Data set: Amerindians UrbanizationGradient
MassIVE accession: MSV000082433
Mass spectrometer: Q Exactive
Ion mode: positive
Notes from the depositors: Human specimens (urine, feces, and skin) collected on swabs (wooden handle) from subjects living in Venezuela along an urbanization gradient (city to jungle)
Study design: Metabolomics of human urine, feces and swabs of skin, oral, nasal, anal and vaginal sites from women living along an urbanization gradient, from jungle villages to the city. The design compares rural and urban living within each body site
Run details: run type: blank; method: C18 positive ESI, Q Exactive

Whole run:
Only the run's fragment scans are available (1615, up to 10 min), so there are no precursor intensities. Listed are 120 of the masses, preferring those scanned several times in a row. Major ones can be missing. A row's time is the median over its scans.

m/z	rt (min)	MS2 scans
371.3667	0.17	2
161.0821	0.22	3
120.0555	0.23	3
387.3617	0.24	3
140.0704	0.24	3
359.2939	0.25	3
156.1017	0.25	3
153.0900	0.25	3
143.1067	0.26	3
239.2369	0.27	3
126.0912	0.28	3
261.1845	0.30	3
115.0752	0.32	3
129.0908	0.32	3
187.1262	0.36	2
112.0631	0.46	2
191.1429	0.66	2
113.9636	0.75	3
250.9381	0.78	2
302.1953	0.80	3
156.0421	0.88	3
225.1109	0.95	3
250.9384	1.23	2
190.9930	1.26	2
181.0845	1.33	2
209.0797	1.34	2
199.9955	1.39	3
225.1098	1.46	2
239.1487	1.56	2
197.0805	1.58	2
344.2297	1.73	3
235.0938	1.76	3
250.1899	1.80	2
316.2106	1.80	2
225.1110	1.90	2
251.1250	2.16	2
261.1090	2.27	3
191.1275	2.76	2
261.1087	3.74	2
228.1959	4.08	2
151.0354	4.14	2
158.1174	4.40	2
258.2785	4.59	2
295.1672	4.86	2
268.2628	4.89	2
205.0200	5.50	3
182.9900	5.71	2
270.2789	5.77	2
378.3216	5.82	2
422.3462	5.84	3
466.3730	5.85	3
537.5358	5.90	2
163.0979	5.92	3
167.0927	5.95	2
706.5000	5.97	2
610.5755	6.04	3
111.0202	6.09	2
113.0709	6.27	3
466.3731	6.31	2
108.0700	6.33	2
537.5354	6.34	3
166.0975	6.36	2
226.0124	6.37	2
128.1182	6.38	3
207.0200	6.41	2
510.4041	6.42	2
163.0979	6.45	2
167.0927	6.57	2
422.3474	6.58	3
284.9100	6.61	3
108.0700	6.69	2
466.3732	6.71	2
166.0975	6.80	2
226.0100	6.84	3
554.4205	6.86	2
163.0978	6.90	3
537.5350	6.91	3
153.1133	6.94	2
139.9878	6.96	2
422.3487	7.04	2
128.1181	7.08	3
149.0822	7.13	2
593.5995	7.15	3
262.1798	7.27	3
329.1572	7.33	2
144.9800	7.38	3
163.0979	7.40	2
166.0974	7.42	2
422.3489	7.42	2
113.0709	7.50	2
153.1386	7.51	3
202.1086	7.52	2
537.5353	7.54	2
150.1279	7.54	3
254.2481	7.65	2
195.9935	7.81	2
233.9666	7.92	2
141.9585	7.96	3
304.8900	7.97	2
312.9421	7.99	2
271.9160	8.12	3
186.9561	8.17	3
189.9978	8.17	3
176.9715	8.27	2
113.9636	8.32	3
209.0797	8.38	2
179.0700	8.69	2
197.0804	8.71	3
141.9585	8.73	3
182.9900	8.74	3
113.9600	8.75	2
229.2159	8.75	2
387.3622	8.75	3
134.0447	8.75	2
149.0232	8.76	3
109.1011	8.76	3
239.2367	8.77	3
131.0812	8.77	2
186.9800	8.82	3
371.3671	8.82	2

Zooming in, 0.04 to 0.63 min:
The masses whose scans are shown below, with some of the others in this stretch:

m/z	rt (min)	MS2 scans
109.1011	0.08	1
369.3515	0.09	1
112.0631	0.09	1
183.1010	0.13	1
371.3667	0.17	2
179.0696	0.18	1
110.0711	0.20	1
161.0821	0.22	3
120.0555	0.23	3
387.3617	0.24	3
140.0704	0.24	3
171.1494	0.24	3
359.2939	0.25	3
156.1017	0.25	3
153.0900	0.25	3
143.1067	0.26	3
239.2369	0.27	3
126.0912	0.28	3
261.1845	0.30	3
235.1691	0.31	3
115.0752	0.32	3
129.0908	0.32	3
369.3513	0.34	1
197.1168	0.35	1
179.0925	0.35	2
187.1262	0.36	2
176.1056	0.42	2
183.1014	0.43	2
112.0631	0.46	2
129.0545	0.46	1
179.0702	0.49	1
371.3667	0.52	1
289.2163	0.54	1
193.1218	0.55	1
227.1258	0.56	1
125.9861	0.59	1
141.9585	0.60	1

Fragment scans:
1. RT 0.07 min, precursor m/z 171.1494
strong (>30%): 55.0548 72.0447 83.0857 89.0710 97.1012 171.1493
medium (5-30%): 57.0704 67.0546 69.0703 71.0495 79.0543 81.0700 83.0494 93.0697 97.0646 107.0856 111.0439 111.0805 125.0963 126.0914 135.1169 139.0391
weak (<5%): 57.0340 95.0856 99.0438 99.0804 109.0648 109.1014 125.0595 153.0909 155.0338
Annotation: Tentatively 3-Cyclohexyl-1,1-dimethylurea, CN(C)C(=O)NC1CCCCC1 (C9H18N2O, [M+H]+). Confidence 0.52.
Chance of each structure for C9H18N2O [M+H]+: 3-Cyclohexyl-1,1-dimethylurea, CN(C)C(=O)NC1CCCCC1 0.52 | N,N,4,4,6-pentamethyl-5,6-dihydro-1,3-oxazin-2-amine, CC1CC(C)(C)N=C(N(C)C)O1 0.04 | none of these 0.44

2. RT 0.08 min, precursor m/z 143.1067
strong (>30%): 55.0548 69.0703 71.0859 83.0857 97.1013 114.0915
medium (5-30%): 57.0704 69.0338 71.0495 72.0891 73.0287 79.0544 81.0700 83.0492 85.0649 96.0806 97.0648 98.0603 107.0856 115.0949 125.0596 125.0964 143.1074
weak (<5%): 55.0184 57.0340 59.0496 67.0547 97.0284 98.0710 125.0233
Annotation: C8H15O2+; most likely C8H14O2 as [M+H]+. No structure assigned. Confidence 0.80.
Chance of each structure for C8H14O2 [M+H]+: CCCC1CCCC(=O)O1 0.10 | none of these 0.90

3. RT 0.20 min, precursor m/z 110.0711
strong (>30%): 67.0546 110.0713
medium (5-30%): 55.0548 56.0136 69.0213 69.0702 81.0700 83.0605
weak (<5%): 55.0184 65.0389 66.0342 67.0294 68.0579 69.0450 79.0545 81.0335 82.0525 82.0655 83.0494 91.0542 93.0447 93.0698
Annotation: C5H8N3+; most likely C5H7N3 as [M+H]+. No structure assigned.

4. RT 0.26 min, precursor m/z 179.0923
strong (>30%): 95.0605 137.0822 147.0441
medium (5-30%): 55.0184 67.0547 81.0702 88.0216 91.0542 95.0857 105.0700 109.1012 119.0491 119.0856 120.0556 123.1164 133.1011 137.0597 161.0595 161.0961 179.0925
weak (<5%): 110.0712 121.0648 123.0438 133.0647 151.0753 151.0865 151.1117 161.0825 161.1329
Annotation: C8H11N4O+; most likely C8H10N4O as [M+H]+. No structure assigned. A better scan would help confirm this. Confidence 0.77.

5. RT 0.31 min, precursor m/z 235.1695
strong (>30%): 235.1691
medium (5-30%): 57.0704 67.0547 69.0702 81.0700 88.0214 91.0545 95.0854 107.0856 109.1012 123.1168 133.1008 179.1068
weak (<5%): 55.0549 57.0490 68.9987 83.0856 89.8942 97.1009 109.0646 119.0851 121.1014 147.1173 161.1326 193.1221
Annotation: C15H23O2+; most likely C15H22O2 as [M+H]+. No structure assigned. Confidence 0.85.

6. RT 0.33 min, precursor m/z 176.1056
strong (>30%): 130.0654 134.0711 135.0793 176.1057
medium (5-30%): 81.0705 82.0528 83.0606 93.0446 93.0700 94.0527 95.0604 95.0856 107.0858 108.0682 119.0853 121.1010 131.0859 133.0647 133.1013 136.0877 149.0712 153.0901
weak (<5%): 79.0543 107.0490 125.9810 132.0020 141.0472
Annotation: Best ion formula, uncertain: C11H14NO+. This spectrum alone may not be enough to confirm it.

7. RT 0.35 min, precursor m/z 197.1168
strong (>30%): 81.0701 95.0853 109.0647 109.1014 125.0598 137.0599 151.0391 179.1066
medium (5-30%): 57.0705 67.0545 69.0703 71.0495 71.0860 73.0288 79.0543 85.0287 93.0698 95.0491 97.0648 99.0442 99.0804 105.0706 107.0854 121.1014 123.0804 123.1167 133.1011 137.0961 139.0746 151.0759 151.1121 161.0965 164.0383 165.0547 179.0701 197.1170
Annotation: Ion formula C11H17O3+; adduct and structure open. Confidence 1.00.
Chance of each structure for C11H16O3 [M+H]+: Loliolide, CC1(C)CC(O)CC2(C)OC(=O)C=C12 0.10 | none of these 0.90

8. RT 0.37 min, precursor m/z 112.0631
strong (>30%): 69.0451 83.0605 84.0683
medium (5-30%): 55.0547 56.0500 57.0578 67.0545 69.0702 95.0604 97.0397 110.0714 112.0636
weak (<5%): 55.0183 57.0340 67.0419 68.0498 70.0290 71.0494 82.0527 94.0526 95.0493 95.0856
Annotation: Mass differences fit CO to 84.0683. Fragments with one fitting formula: 97.0397 C4H5N2O+, 95.0604 C5H7N2+, 83.0605 C4H7N2+, 69.0451 C3H5N2+, 55.0547 C4H7+.

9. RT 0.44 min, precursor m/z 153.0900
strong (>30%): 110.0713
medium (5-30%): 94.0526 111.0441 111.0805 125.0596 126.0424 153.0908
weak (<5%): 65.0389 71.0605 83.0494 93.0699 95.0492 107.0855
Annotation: C9H13O2+; most likely C9H12O2 as [M+H]+. No structure assigned.

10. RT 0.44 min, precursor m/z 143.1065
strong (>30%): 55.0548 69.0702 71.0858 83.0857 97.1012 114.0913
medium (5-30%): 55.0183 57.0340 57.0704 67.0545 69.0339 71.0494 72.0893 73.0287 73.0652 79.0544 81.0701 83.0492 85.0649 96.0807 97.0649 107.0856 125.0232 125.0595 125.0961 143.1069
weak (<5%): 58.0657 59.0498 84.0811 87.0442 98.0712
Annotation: C8H15O2+; most likely C8H14O2 as [M+H]+. No structure assigned. Confidence 0.80.
Chance of each structure for C8H14O2 [M+H]+: CCCC1CCCC(=O)O1 0.10 | none of these 0.90

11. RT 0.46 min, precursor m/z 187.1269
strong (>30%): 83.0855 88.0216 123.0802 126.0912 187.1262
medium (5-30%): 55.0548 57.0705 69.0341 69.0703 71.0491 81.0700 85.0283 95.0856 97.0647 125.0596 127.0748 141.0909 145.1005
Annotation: Best ion formula, uncertain: C9H19N2S+. Confidence 0.58.
Chance of each structure for C9H18N2S [M+H]+: 3-cyclohexyl-1,1-dimethylthiourea, CN(C)C(=S)NC1CCCCC1 0.49 | none of these 0.51

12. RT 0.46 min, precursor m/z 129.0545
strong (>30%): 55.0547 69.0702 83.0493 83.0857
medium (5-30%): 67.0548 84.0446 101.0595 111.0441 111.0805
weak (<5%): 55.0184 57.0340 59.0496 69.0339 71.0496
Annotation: C6H9O3+; most likely C6H8O3 as [M+H]+. No structure assigned. Confidence 0.81.

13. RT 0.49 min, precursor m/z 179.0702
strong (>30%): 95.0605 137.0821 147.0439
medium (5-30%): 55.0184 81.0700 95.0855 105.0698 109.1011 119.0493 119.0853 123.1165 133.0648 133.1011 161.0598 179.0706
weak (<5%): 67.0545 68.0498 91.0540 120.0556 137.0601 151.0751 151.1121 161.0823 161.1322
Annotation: Ion formula C10H11O3+; adduct and structure open.

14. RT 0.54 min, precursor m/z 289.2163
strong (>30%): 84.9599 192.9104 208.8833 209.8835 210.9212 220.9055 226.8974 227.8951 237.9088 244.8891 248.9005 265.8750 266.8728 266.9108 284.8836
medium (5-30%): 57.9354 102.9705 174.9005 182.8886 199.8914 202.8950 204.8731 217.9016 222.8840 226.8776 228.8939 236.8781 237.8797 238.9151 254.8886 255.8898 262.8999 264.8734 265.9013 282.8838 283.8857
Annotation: Best ion formula, uncertain: C19H29O2+. A better scan would help confirm this. Some main peaks are unassigned, so the spectrum may be mixed.

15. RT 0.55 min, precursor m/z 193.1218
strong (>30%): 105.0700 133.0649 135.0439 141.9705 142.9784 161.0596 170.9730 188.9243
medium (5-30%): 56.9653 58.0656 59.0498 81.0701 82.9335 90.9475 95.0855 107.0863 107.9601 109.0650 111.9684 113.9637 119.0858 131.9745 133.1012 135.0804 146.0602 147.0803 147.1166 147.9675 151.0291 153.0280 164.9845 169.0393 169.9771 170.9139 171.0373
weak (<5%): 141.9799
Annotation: Ion formula C12H17O2+; adduct and structure open. A better scan would help confirm this. Some main peaks are unassigned, so the spectrum may be mixed.

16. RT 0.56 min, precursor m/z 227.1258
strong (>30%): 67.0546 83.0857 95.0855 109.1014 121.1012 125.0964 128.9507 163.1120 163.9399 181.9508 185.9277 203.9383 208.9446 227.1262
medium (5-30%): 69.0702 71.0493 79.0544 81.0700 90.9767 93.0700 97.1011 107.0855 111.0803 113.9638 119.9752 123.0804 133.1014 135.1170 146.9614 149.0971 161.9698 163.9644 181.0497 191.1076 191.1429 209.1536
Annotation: Best ion formula, uncertain: C10H20NaO4+. This spectrum alone may not be enough to confirm it.

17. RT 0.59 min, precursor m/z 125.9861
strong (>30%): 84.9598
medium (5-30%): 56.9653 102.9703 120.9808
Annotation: Probably not a sample metabolite as such: calcium adduct ion, CaC3H4NO2+. Confidence 0.65.

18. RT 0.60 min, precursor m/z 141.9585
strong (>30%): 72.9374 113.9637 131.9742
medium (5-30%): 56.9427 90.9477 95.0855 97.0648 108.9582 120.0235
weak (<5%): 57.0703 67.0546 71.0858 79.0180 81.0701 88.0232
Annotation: Reads as inorganic or metal-containing ion. Confidence 0.80.

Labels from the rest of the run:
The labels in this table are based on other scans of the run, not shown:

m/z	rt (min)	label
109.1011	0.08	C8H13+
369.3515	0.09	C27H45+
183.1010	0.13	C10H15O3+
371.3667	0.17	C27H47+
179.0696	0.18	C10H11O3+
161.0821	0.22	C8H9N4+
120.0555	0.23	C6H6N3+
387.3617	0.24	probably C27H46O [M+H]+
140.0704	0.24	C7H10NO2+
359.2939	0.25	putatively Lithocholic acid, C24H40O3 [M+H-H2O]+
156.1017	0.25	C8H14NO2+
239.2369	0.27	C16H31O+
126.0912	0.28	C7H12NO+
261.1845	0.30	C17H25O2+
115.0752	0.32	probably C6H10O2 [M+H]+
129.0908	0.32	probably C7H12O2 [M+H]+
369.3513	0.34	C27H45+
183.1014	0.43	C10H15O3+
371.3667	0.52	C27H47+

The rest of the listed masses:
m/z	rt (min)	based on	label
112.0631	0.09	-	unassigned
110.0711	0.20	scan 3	probably C5H7N3 [M+H]+
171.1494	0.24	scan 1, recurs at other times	tentatively 3-Cyclohexyl-1,1-dimethylurea, C9H18N2O [M+H]+ (perhaps background, or a peak's tail)
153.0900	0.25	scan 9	probably C9H12O2 [M+H]+
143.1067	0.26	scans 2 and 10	probably C8H14O2 [M+H]+
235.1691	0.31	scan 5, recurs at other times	probably C15H22O2 [M+H]+ (perhaps background, or a peak's tail)
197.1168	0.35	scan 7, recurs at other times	C11H17O3+ (perhaps background, or a peak's tail)
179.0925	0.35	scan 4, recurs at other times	probably C8H10N4O [M+H]+ (perhaps background, or a peak's tail)
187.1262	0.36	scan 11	tentatively C9H19N2S+
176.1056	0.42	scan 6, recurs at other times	tentatively C11H14NO+ (perhaps background, or a peak's tail)
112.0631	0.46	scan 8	unassigned
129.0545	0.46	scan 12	probably C6H8O3 [M+H]+
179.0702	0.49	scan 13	probably C10H11O3+
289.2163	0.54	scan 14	tentatively C19H29O2+ (the spectrum may be mixed)
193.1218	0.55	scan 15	probably C12H17O2+ (the spectrum may be mixed)
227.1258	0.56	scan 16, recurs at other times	tentatively C10H20NaO4+ (perhaps background, or a peak's tail)
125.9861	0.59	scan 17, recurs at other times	probably a calcium adduct ion (perhaps background, or a peak's tail)
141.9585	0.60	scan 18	probably an inorganic or metal-containing ion